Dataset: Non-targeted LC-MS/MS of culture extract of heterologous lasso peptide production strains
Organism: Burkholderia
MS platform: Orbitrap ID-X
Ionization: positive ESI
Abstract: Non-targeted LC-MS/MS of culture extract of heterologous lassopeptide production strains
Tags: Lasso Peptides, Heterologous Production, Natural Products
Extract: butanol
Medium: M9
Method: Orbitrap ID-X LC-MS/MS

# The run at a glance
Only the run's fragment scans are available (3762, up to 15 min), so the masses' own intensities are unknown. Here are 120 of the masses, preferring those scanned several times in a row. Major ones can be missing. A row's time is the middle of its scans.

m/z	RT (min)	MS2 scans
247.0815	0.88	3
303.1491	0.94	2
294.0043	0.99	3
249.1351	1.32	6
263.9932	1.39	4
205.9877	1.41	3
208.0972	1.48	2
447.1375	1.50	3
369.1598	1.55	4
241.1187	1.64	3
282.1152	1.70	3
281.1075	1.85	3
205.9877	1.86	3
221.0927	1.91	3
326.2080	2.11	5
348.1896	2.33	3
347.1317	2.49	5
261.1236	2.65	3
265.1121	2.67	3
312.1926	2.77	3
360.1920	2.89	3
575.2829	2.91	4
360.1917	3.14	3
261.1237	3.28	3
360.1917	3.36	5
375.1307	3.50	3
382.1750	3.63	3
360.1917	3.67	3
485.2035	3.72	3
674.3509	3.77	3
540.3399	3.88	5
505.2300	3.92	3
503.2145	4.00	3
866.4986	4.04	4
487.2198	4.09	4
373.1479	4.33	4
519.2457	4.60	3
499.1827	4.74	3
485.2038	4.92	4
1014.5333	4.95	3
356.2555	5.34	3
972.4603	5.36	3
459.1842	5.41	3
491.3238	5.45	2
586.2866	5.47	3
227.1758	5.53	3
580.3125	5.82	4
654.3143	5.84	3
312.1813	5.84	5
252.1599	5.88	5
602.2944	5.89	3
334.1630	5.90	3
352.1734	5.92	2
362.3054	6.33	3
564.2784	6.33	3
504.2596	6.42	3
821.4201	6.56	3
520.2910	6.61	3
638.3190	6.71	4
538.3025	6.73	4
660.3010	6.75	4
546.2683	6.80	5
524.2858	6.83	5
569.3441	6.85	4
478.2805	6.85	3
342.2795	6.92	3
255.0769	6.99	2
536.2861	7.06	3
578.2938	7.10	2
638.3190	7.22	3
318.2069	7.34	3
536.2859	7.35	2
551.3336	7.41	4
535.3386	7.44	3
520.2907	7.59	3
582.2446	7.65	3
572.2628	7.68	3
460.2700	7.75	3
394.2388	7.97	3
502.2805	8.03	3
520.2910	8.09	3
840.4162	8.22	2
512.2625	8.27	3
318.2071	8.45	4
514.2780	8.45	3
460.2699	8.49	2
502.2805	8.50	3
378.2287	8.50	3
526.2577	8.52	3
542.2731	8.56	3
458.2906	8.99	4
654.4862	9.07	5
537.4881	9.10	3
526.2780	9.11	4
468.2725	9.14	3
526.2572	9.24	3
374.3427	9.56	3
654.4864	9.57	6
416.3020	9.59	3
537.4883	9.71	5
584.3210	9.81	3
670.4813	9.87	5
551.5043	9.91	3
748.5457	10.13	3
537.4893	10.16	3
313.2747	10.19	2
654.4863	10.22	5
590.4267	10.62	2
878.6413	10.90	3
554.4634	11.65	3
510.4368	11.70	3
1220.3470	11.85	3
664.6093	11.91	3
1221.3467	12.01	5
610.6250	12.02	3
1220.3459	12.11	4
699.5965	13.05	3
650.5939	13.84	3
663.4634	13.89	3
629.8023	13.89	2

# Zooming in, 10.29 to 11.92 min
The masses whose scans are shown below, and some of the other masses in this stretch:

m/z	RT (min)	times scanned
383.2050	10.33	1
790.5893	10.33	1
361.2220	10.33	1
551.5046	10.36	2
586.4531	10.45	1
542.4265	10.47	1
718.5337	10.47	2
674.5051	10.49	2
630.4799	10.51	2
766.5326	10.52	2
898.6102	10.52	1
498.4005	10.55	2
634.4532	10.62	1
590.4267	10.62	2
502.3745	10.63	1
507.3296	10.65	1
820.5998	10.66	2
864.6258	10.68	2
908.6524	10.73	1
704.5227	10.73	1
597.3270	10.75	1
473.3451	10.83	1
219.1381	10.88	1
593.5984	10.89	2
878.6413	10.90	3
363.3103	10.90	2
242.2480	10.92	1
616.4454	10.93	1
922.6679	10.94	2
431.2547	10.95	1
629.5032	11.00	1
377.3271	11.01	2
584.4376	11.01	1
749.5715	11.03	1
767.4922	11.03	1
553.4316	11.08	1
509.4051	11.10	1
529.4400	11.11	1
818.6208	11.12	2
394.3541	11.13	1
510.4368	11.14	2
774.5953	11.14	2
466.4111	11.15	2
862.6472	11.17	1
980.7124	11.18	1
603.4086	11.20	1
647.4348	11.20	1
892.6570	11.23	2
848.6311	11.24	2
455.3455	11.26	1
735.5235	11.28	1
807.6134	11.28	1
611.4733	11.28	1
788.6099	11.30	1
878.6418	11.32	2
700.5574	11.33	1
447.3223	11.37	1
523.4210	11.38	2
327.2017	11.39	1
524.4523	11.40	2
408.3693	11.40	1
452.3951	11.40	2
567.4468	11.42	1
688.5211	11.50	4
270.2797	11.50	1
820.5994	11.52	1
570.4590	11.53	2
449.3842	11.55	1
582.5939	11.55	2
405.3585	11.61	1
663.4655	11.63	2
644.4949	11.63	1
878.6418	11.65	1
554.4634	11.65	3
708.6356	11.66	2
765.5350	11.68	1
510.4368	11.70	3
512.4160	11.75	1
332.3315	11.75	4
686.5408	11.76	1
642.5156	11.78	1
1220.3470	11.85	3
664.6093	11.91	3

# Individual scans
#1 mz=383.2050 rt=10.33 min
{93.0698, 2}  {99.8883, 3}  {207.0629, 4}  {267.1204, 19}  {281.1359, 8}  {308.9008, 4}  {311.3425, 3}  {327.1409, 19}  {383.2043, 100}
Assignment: [M+Na]+ of C18H32O7, probably Tributyl citrate, CCCCOC(=O)CC(O)(CC(=O)OCCCC)C(=O)OCCCC. Likely class: Carboxylic acids and derivatives.
Annotated peaks:
- 93.0698 = C7H9+
- 207.0629 = C9H12NaO4+ (loss of C9H20O3)
- 267.1204 = C12H20NaO5+ (loss of C6H12O2)
- 281.1359 = C13H22NaO5+ (loss of C5H10O2)
- 327.1409 = C14H24NaO7+ (loss of C4H8)
- 383.2043 = C18H32NaO7+ (precursor)
Chance of each structure for C18H32O7 [M+Na]+:
- Tributyl citrate, CCCCOC(=O)CC(O)(CC(=O)OCCCC)C(=O)OCCCC, p=0.85
- tris(2-methylpropyl) 2-hydroxypropane-1,2,3-tricarboxylate, CC(C)COC(=O)CC(O)(CC(=O)OCC(C)C)C(=O)OCC(C)C, p=0.06
- not listed, p=0.09

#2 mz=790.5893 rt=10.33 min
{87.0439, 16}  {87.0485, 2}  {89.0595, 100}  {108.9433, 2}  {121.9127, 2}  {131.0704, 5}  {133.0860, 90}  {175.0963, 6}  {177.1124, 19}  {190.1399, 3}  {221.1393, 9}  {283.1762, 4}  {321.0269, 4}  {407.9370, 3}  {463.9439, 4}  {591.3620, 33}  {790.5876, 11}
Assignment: C39H84NO14+; most likely C39H80O14 as [M+NH4]+. No structure assigned.
Annotated peaks:
- 87.0439 = C4H7O2+
- 89.0595 = C4H9O2+
- 131.0704 = C6H11O3+
- 133.0860 = C6H13O3+
- 175.0963 = C8H15O4+
- 177.1124 = C8H17O4+
- 221.1393 = C10H21O5+
- 283.1762 = C12H27O7+
- 790.5876 = C39H84NO14+ (precursor)

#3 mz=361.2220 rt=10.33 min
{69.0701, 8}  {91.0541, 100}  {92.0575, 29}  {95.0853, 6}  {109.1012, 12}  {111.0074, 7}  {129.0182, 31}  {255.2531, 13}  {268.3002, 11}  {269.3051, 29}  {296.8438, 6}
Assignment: Comes out with scan 1, and the two masses fit one molecule, C18H32O7, as [M+Na]+ there and [M+H]+ here. [M+H]+ of C18H32O7, probably Tributyl citrate, CCCCOC(=O)CC(O)(CC(=O)OCCCC)C(=O)OCCCC. Another ion of the same compound would help confirm this.
Annotated peaks:
- 69.0701 = C5H9+
- 91.0541 = C7H7+
- 95.0853 = C7H11+
- 109.1012 = C8H13+
- 111.0074 = C5H3O3+
- 129.0182 = C5H5O4+

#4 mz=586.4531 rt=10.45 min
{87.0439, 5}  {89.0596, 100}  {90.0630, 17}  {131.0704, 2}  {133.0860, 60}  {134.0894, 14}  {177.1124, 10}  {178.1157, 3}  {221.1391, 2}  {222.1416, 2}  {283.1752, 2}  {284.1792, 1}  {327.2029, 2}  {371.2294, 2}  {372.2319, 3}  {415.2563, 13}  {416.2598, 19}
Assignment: C29H64NO10+; most likely C29H60O10 as [M+NH4]+. No structure assigned. Likely class: Organooxygen compounds.
Annotated peaks:
- 87.0439 = C4H7O2+
- 89.0596 = C4H9O2+
- 133.0860 = C6H13O3+
- 177.1124 = C8H17O4+
Chance of each structure for C29H60O10 [M+NH4]+:
- CCCCCCCCCCCOCCOCCOCCOCCOCCOCCOCCOCCOCCO, p=0.17
- CCCCCCCCCC(C)OCCOCCOCCOCCOCCOCCOCCOCCOCCO (in silico), p=0.05
- not listed, p=0.78

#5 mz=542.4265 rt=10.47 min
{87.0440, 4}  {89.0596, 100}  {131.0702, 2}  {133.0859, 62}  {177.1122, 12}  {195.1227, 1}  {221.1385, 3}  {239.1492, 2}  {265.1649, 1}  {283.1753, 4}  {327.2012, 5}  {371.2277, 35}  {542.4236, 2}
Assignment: C27H60NO9+; most likely C27H56O9 as [M+NH4]+. No structure assigned.
Annotated peaks:
- 87.0440 = C4H7O2+
- 89.0596 = C4H9O2+
- 133.0859 = C6H13O3+
- 177.1122 = C8H17O4+
- 327.2012 = C14H31O8+
- 371.2277 = C16H35O9+ (loss of C11H25N)
- 542.4236 = C27H60NO9+ (precursor)
Chance of each structure for C27H56O9 [M+NH4]+:
- CCCCCCCCCCCOCCOCCOCCOCCOCCOCCOCCOCCO, p=0.18
- CCCCCCCCCC(C)OCCOCCOCCOCCOCCOCCOCCOCCO (in silico), p=0.10
- CCCCCCCCC(CC)OCCOCCOCCOCCOCCOCCOCCOCCO (in silico), p=0.04
- not listed, p=0.68

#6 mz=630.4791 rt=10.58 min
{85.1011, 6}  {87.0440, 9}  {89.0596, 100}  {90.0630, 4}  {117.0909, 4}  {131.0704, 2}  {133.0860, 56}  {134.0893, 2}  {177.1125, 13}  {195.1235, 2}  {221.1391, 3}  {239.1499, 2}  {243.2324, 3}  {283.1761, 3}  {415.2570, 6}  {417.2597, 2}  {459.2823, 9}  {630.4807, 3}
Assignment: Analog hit: Polidocanol | CCCCCCCCCCCCOCCOCCOCCOCCOCCOCCOCCOCCOCCO | [M+NH4]+ | delta +30.0106 | +CH2O. That gives C31H64O11 ([M+NH4]+). Treat the relationship as a lead only.
Annotated peaks:
- 85.1011 = C6H13+
- 87.0440 = C4H7O2+
- 89.0596 = C4H9O2+
- 117.0909 = C6H13O2+
- 131.0704 = C6H11O3+
- 133.0860 = C6H13O3+
- 177.1125 = C8H17O4+
- 195.1235 = C8H19O5+
- 221.1391 = C10H21O5+
- 239.1499 = C10H23O6+
- 243.2324 = C15H31O2+
- 283.1761 = C12H27O7+
- 630.4807 = C31H68NO11+ (precursor)

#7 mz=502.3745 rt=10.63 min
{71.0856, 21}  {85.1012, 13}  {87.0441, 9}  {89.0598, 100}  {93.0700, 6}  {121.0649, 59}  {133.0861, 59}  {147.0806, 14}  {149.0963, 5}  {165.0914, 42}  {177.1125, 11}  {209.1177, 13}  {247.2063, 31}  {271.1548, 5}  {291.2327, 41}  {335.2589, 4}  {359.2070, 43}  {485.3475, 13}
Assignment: Ion formula C27H52NO7+; adduct and structure open.
Annotated peaks:
- 71.0856 = C5H11+
- 85.1012 = C6H13+
- 87.0441 = C4H7O2+
- 93.0700 = C7H9+
- 121.0649 = C8H9O+
- 147.0806 = C10H11O+
- 149.0963 = C10H13O+
- 165.0914 = C10H13O2+
- 209.1177 = C12H17O3+
- 247.2063 = C17H27O+
- 271.1548 = C14H23O5+
- 359.2070 = C18H31O7+ (loss of C9H21N)
- 485.3475 = C27H49O7+ (loss of NH3)

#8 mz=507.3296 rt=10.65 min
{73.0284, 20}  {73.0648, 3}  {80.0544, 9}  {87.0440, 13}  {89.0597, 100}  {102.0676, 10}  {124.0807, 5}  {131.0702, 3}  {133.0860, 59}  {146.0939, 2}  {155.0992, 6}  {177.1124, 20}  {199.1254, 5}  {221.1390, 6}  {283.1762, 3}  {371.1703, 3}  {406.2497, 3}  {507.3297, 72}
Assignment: Tentatively CCCCCCCCCc1ccc(OCCOCCOCCOCCOCCOCCO)cc1 or a related isomer (C27H48O7, [M+Na]+). Likely class: Benzene and substituted derivatives. Another ion of the same compound would help confirm this.
Annotated peaks:
- 73.0284 = C3H5O2+
- 87.0440 = C4H7O2+
- 507.3297 = C27H48NaO7+ (precursor)

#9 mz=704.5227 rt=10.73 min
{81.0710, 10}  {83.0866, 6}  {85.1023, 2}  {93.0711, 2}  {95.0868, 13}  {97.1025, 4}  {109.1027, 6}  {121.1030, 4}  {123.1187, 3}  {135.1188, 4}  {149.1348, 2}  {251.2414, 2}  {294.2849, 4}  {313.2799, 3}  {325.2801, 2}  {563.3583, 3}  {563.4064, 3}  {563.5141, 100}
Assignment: Ion formula C38H75NO8P+; adduct and structure open.

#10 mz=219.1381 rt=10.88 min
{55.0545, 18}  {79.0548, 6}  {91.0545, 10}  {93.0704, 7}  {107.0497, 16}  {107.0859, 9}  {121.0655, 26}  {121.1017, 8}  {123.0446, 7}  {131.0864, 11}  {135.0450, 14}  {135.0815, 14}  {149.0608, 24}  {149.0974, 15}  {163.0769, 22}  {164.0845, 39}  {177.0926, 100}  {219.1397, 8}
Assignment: Ion formula C14H19O2+; adduct and structure open. This scan alone may not settle the call.

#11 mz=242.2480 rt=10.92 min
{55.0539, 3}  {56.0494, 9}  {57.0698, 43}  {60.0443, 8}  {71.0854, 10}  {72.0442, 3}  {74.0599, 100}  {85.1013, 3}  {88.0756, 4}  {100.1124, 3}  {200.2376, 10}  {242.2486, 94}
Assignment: C15H32NO+; most likely C15H31NO as [M+H]+. No structure assigned.
Annotated peaks:
- 56.0494 = C3H6N+ (loss of C12H26O)
- 57.0698 = C4H9+ (loss of C11H23NO)
- 60.0443 = C2H6NO+ (loss of C13H26)
- 71.0854 = C5H11+ (loss of C10H21NO)
- 74.0599 = C3H8NO+ (loss of C12H24)
- 200.2376 = C13H30N+ (loss of C2H2O)
- 242.2486 = C15H32NO+ (precursor)
Chance of each structure for C15H31NO [M+H]+:
- N-dodecyl-N-methylacetamide, CCCCCCCCCCCCN(C)C(C)=O, p=0.24
- N-tridecylacetamide, CCCCCCCCCCCCCNC(C)=O, p=0.08
- not listed, p=0.68

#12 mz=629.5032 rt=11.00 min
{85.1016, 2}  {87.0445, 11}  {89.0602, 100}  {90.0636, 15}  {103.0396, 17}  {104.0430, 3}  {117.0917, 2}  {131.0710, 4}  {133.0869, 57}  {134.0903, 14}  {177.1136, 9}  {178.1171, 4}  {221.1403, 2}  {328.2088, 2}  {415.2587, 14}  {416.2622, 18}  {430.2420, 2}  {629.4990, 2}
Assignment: Ion formula probably C32H70NO10+. The selected precursor is its M+1 isotope peak.

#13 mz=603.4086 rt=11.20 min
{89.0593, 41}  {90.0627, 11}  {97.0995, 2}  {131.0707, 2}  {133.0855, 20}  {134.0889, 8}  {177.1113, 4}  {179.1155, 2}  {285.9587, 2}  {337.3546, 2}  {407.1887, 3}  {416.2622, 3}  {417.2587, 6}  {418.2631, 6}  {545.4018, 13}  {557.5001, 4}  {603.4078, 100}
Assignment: C30H60NaO10+; most likely C30H60O10 as [M+Na]+. No structure assigned. Another ion of the same compound would help confirm this.
Annotated peaks:
- 89.0593 = C4H9O2+
- 131.0707 = C6H11O3+
- 133.0855 = C6H13O3+
- 177.1113 = C8H17O4+
- 407.1887 = C16H32NaO10+ (loss of C14H28)
- 545.4018 = C28H58NaO8+ (loss of C2H2O2)
- 603.4078 = C30H60NaO10+ (precursor)

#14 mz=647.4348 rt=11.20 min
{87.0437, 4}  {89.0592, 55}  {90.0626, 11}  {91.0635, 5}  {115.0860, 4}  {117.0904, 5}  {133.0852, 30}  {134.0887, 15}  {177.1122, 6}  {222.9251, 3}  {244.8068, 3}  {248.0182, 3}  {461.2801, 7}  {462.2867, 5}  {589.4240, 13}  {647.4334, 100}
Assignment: C32H64NaO11+; most likely C32H64O11 as [M+Na]+. No structure assigned. Another ion of the same compound would help confirm this.
Annotated peaks:
- 87.0437 = C4H7O2+
- 89.0592 = C4H9O2+
- 117.0904 = C6H13O2+
- 133.0852 = C6H13O3+
- 177.1122 = C8H17O4+
- 647.4334 = C32H64NaO11+ (precursor)

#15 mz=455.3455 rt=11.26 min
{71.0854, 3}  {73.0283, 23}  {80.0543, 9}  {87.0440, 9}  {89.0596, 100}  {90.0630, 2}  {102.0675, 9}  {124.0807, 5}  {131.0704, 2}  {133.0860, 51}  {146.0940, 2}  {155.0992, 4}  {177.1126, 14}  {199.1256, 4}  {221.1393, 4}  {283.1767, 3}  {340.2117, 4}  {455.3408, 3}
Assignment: Fragments with one fitting formula: 133.0860 C6H13O3+, 89.0596 C4H9O2+, 87.0440 C4H7O2+, 73.0283 C3H5O2+. Often a marker: 133.0860 (polyethylene glycol unit), 89.0596 (polyethylene glycol unit); isomers are possible.

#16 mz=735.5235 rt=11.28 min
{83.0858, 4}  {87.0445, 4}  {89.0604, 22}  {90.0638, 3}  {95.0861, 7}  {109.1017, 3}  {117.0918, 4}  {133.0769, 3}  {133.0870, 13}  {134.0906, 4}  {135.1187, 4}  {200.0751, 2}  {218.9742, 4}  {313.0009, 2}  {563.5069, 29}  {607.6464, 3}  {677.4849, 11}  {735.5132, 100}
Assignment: Fragments with one fitting formula: 109.1017 C8H13+, 95.0861 C7H11+, 87.0445 C4H7O2+, 83.0858 C6H11+.

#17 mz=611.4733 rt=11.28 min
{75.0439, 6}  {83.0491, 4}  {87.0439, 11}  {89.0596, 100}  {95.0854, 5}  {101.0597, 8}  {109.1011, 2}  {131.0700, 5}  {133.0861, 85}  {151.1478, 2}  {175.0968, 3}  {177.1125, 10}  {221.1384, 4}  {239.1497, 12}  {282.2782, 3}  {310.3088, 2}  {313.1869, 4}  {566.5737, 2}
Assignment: Ion formula C32H67O10+; adduct and structure open.
Annotated peaks:
- 75.0439 = C3H7O2+
- 87.0439 = C4H7O2+
- 89.0596 = C4H9O2+
- 95.0854 = C7H11+
- 101.0597 = C5H9O2+
- 131.0700 = C6H11O3+
- 133.0861 = C6H13O3+
- 177.1125 = C8H17O4+
- 239.1497 = C10H23O6+

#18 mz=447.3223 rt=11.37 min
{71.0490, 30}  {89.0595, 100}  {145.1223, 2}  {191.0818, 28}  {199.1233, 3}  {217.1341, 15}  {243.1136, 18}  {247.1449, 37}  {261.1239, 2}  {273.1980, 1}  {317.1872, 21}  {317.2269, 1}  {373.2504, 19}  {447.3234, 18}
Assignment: Ion formula probably C26H43N2O4+.
Annotated peaks:
- 71.0490 = C4H7O+
- 191.0818 = C10H11N2O2+
- 217.1341 = C13H17N2O+
- 243.1136 = C14H15N2O2+
- 247.1449 = C14H19N2O2+
- 317.1872 = C18H25N2O3+ (loss of C8H18O)
- 447.3234 = C26H43N2O4+ (precursor)

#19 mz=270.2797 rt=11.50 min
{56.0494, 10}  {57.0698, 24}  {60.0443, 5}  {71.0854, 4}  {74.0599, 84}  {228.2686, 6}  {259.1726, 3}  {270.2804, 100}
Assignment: Ion formula C17H36NO+; adduct and structure open. Possibly formed in the source.
Annotated peaks:
- 56.0494 = C3H6N+
- 57.0698 = C4H9+
- 60.0443 = C2H6NO+
- 71.0854 = C5H11+ (loss of C12H25NO)
- 74.0599 = C3H8NO+ (loss of C14H28)
- 228.2686 = C15H34N+ (loss of C2H2O)
- 270.2804 = C17H36NO+ (precursor)

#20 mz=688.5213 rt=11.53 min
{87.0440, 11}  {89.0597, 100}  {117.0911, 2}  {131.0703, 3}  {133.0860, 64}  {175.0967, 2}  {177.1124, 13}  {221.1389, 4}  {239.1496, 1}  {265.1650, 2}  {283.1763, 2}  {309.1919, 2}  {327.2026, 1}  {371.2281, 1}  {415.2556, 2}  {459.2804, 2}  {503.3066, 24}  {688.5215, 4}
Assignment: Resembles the [M+NH4]+ spectrum of Polidocanol (CCCCCCCCCCCCOCCOCCOCCOCCOCCOCCOCCOCCOCCO, m/z 600.4681); the precursor differs by +C4H8O2. So [M+NH4]+ of C34H70O12. Treat the relationship as a lead only.
Annotated peaks:
- 87.0440 = C4H7O2+
- 89.0597 = C4H9O2+
- 117.0911 = C6H13O2+
- 131.0703 = C6H11O3+
- 133.0860 = C6H13O3+
- 175.0967 = C8H15O4+
- 177.1124 = C8H17O4+
- 221.1389 = C10H21O5+
- 239.1496 = C10H23O6+
- 265.1650 = C12H25O6+
- 309.1919 = C14H29O7+
- 327.2026 = C14H31O8+
- 371.2281 = C16H35O9+
- 459.2804 = C20H43O11+
- 503.3066 = C22H47O12+ (loss of C12H27N)
- 688.5215 = C34H74NO12+ (precursor)

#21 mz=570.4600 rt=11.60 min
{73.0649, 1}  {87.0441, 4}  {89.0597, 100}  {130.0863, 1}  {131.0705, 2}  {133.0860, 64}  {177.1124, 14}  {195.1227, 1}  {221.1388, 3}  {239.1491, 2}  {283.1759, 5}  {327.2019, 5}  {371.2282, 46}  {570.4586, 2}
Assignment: C29H64NO9+; most likely C29H60O9 as [M+NH4]+. No structure assigned.
Annotated peaks:
- 87.0441 = C4H7O2+
- 89.0597 = C4H9O2+
- 133.0860 = C6H13O3+
- 177.1124 = C8H17O4+
- 283.1759 = C12H27O7+
- 327.2019 = C14H31O8+
- 371.2282 = C16H35O9+ (loss of C13H29N)
- 570.4586 = C29H64NO9+ (precursor)
Chance of each structure for C29H60O9 [M+NH4]+:
- CCCCCCCCCCCC(C)OCCOCCOCCOCCOCCOCCOCCOCCO, p=0.26
- CCCCCCCCCCCCCOCCOCCOCCOCCOCCOCCOCCOCCO, p=0.14
- CCCCCCCCCCC(CC)OCCOCCOCCOCCOCCOCCOCCOCCO (in silico), p=0.04
- CCCCCCC(CCCCCC)OCCOCCOCCOCCOCCOCCOCCOCCO (in silico), p=0.03
- not listed, p=0.53

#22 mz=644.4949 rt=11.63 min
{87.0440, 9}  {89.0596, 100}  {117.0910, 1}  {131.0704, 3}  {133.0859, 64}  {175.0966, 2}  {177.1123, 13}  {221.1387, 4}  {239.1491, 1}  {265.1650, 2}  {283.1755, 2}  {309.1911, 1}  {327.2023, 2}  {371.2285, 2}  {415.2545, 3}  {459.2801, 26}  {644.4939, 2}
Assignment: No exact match. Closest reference: Polidocanol, CCCCCCCCCCCCOCCOCCOCCOCCOCCOCCOCCOCCOCCO ([M+NH4]+ 600.4681), shifted by +44.0262 (+C2H4O). Ion C32H70NO11+, neutral C32H66O11. The scaffold is a hypothesis.
Annotated peaks:
- 87.0440 = C4H7O2+
- 89.0596 = C4H9O2+
- 117.0910 = C6H13O2+
- 131.0704 = C6H11O3+
- 133.0859 = C6H13O3+
- 175.0966 = C8H15O4+
- 177.1123 = C8H17O4+
- 221.1387 = C10H21O5+
- 239.1491 = C10H23O6+
- 265.1650 = C12H25O6+
- 283.1755 = C12H27O7+
- 309.1911 = C14H29O7+
- 327.2023 = C14H31O8+
- 371.2285 = C16H35O9+
- 415.2545 = C18H39O10+
- 459.2801 = C20H43O11+ (loss of C12H27N)
- 644.4939 = C32H70NO11+ (precursor)

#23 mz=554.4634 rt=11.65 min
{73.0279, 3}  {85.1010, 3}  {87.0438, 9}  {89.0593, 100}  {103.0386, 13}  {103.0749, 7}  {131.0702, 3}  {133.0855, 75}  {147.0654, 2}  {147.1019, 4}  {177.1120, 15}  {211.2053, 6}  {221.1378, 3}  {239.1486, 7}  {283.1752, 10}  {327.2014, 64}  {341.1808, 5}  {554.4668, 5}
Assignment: C29H64NO8+; most likely C29H60O8 as [M+NH4]+. No structure assigned.
Annotated peaks:
- 87.0438 = C4H7O2+
- 103.0386 = C4H7O3+
- 103.0749 = C5H11O2+
- 147.1019 = C7H15O3+
- 211.2053 = C14H27O+
- 239.1486 = C10H23O6+
- 283.1752 = C12H27O7+
- 327.2014 = C14H31O8+
- 554.4668 = C29H64NO8+ (precursor)
Chance of each structure for C29H60O8 [M+NH4]+:
- CCCCCCCCCCCCCCCOCCOCCOCCOCCOCCOCCOCCO, p=0.24
- CCCCCCCCCCCCCC(C)OCCOCCOCCOCCOCCOCCOCCO (in silico), p=0.06
- not listed, p=0.70

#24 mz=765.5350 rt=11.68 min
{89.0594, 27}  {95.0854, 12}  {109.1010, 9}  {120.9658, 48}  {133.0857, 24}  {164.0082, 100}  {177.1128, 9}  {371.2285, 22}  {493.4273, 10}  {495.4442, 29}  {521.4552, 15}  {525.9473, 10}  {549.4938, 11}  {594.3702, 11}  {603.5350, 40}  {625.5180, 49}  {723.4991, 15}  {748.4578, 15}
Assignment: Ion formula probably C38H78NaO13+. Another ion of the same compound would help confirm this.

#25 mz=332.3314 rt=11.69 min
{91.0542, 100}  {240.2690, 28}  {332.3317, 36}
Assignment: Benzyl-dimethyl-tetradecylammonium, CCCCCCCCCCCCCC[N+](C)(C)Cc1ccccc1 or a close isomer (C23H42N, [M]+). Likely class: Benzene and substituted derivatives.
Annotated peaks:
- 91.0542 = C7H7+
- 240.2690 = C16H34N+ (loss of C7H8)
- 332.3317 = C23H42N+ (precursor)

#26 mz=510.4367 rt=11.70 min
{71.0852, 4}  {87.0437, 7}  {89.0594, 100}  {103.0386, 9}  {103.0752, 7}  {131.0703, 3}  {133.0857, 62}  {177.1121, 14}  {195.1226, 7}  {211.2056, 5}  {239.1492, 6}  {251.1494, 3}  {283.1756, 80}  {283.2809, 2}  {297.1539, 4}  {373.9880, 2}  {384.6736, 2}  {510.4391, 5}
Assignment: C27H60NO7+; most likely C27H56O7 as [M+NH4]+. No structure assigned.
Annotated peaks:
- 87.0437 = C4H7O2+
- 103.0386 = C4H7O3+
- 103.0752 = C5H11O2+
- 195.1226 = C8H19O5+
- 211.2056 = C14H27O+
- 239.1492 = C10H23O6+
- 283.1756 = C12H27O7+
- 510.4391 = C27H60NO7+ (precursor)
Chance of each structure for C27H56O7 [M+NH4]+:
- CCCCCCCCCCCCCCCOCCOCCOCCOCCOCCOCCO, p=0.36
- CCCCCCCCCCCCCC(C)OCCOCCOCCOCCOCCOCCO (in silico), p=0.07
- not listed, p=0.57

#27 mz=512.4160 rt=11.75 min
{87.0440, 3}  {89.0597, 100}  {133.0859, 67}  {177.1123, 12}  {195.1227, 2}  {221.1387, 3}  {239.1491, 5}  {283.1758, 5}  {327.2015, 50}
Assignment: C26H58NO8+; most likely C26H54O8 as [M+NH4]+. No structure assigned. Likely class: Organooxygen compounds.
Annotated peaks:
- 89.0597 = C4H9O2+
- 133.0859 = C6H13O3+
- 177.1123 = C8H17O4+
- 239.1491 = C10H23O6+
- 283.1758 = C12H27O7+
- 327.2015 = C14H31O8+ (loss of C12H27N)

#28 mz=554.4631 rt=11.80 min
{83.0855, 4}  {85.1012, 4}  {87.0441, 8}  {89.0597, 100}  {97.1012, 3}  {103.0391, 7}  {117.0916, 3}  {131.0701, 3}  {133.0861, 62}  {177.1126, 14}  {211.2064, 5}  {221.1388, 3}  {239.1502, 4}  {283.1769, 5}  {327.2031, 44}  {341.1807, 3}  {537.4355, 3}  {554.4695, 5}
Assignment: C29H64NO8+; most likely C29H60O8 as [M+NH4]+. No structure assigned.
Annotated peaks:
- 85.1012 = C6H13+
- 87.0441 = C4H7O2+
- 103.0391 = C4H7O3+
- 211.2064 = C14H27O+
Chance of each structure for C29H60O8 [M+NH4]+:
- CCCCCCCCCCCCCCCOCCOCCOCCOCCOCCOCCOCCO, p=0.24
- CCCCCCCCCCCCCC(C)OCCOCCOCCOCCOCCOCCOCCO (in silico), p=0.06
- not listed, p=0.70

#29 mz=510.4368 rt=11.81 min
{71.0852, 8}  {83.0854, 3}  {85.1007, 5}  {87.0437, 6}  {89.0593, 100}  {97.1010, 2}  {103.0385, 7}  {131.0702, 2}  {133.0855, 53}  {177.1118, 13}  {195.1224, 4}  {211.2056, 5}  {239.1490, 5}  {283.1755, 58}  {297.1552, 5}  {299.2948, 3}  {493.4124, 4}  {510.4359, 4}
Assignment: C27H60NO7+; most likely C27H56O7 as [M+NH4]+. No structure assigned.
Annotated peaks:
- 71.0852 = C5H11+
- 85.1007 = C6H13+
- 87.0437 = C4H7O2+
- 103.0385 = C4H7O3+
- 211.2056 = C14H27O+
- 239.1490 = C10H23O6+
- 283.1755 = C12H27O7+
- 510.4359 = C27H60NO7+ (precursor)
Chance of each structure for C27H56O7 [M+NH4]+:
- CCCCCCCCCCCCCCCOCCOCCOCCOCCOCCOCCO, p=0.36
- CCCCCCCCCCCCCC(C)OCCOCCOCCOCCOCCOCCO (in silico), p=0.07
- not listed, p=0.57

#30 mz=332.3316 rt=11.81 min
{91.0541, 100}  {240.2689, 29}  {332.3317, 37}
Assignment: Benzyl-dimethyl-tetradecylammonium, CCCCCCCCCCCCCC[N+](C)(C)Cc1ccccc1 or a close isomer (C23H42N, [M]+).
Annotated peaks:
- 91.0541 = C7H7+
- 240.2689 = C16H34N+ (loss of C7H8)
- 332.3317 = C23H42N+ (precursor)

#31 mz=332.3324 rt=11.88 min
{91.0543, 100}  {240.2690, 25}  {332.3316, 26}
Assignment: Benzyl-dimethyl-tetradecylammonium, CCCCCCCCCCCCCC[N+](C)(C)Cc1ccccc1 or a close isomer (C23H42N, [M]+). Likely class: Benzene and substituted derivatives.
Annotated peaks:
- 91.0543 = C7H7+
- 240.2690 = C16H34N+ (loss of C7H8)
- 332.3316 = C23H42N+ (precursor)

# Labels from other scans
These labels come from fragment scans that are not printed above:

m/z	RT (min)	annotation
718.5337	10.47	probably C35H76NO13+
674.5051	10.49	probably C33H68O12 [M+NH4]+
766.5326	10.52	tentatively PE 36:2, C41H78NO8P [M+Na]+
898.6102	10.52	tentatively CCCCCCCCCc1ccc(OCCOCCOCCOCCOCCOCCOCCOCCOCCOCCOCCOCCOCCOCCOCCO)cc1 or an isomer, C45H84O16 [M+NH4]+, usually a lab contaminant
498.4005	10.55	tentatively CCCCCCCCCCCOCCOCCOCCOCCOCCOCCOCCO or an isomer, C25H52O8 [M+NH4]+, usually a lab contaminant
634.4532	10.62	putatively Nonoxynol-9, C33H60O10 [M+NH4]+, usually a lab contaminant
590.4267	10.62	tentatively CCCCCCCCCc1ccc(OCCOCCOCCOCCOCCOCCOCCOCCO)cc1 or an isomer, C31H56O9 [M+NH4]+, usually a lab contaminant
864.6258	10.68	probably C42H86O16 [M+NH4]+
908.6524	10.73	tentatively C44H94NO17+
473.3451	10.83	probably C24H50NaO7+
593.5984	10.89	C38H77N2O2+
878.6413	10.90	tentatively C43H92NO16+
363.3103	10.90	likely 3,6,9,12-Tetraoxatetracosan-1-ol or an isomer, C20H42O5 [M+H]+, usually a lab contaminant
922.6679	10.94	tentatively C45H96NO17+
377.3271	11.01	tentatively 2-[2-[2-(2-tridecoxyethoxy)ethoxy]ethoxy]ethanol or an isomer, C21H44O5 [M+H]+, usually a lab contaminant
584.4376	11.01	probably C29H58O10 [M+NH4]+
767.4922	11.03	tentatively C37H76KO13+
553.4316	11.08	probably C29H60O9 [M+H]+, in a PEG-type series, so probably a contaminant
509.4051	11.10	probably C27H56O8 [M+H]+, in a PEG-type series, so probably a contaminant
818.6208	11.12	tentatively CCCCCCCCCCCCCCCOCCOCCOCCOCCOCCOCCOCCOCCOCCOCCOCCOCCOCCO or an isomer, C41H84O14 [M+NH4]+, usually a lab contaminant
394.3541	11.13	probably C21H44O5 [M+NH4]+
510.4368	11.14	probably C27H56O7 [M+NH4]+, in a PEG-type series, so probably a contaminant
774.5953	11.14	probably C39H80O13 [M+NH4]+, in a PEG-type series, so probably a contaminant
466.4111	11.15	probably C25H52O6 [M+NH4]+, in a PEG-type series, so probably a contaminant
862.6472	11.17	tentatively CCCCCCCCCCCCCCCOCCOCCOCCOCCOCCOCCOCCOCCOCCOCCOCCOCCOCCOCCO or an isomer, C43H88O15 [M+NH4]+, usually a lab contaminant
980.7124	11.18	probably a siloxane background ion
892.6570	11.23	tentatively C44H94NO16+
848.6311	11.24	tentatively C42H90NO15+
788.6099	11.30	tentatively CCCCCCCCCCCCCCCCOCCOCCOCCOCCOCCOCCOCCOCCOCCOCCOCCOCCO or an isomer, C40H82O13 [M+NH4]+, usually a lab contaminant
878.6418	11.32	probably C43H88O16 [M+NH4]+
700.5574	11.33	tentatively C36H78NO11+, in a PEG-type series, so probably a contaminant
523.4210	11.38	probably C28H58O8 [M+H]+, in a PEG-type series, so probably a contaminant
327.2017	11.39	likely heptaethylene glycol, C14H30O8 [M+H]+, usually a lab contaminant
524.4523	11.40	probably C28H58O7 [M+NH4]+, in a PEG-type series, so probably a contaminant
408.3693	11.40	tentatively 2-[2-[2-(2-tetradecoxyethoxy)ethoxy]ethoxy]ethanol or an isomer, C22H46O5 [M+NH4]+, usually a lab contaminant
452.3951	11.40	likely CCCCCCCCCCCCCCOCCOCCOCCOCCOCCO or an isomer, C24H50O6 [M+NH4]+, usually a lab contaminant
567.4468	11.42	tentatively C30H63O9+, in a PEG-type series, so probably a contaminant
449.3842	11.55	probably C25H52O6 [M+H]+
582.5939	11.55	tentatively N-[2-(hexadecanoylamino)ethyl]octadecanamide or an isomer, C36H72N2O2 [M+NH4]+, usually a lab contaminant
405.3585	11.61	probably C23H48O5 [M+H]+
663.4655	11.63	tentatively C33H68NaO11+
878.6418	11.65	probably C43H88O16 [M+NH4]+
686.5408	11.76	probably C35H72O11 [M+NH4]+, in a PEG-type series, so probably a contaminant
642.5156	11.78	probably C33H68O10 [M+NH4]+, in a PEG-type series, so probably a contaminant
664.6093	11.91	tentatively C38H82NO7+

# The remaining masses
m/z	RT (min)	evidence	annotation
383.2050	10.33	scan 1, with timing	probably [M+Na]+ of the molecule that gives 361.2220 (likely Tributyl citrate), usually a lab contaminant
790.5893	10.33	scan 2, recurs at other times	probably C39H80O14 [M+NH4]+ (perhaps background, or a peak's tail)
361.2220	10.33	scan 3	likely Tributyl citrate, C18H32O7 [M+H]+, usually a lab contaminant
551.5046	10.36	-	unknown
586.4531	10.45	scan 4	probably C29H60O10 [M+NH4]+
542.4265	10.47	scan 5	probably C27H56O9 [M+NH4]+
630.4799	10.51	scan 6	probably C31H64O11 [M+NH4]+
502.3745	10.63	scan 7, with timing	probably [M+NH4]+ of the molecule that gives 507.3296 (tentatively CCCCCCCCCc1ccc(OCCOCCOCCOCCOCCOCCO)cc1 or an isomer), usually a lab contaminant
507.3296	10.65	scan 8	tentatively CCCCCCCCCc1ccc(OCCOCCOCCOCCOCCOCCO)cc1 or an isomer, C27H48O7 [M+Na]+, usually a lab contaminant
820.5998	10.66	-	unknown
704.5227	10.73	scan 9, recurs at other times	probably C38H75NO8P+ (perhaps background, or a peak's tail)
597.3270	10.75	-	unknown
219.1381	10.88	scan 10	probably C14H19O2+
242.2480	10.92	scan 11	probably C15H31NO [M+H]+
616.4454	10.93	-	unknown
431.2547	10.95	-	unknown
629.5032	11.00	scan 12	perhaps an isotope peak of C32H70NO10+
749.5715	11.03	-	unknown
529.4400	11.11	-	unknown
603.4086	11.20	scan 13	probably C30H60O10 [M+Na]+
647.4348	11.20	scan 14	probably C32H64O11 [M+Na]+
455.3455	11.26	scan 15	unknown
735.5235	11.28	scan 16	unknown
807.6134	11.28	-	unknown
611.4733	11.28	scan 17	C32H67O10+, in a PEG-type series, so probably a contaminant
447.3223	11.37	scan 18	tentatively C26H43N2O4+
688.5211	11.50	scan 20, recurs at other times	probably C34H70O12 [M+NH4]+ (perhaps background, or a peak's tail)
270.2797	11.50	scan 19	C17H36NO+
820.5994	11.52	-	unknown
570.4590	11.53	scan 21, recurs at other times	probably C29H60O9 [M+NH4]+ (perhaps background, or a peak's tail)
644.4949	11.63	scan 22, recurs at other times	probably C32H66O11 [M+NH4]+ (perhaps background, or a peak's tail)
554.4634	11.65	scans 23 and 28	probably C29H60O8 [M+NH4]+, in a PEG-type series, so probably a contaminant
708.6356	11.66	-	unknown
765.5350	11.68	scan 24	tentatively C38H78NaO13+
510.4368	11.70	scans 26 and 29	probably C27H56O7 [M+NH4]+, in a PEG-type series, so probably a contaminant
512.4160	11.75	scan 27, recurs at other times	probably C26H54O8 [M+NH4]+ (perhaps background, or a peak's tail)
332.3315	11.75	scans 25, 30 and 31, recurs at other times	Benzyl-dimethyl-tetradecylammonium or an isomer, C23H42N [M]+, usually a lab contaminant (perhaps background, or a peak's tail)
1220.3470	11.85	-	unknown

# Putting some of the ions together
- At 10.33 min, 2 masses probably come from one molecule, likely Tributyl citrate (C18H32O7), usually a lab contaminant: 361.2220 [M+H]+ and 383.2050 [M+Na]+.
- At 10.65 min, 2 masses probably come from one molecule, tentatively CCCCCCCCCc1ccc(OCCOCCOCCOCCOCCOCCO)cc1 or an isomer (C27H48O7), usually a lab contaminant: 507.3296 [M+Na]+ and 502.3745 [M+NH4]+.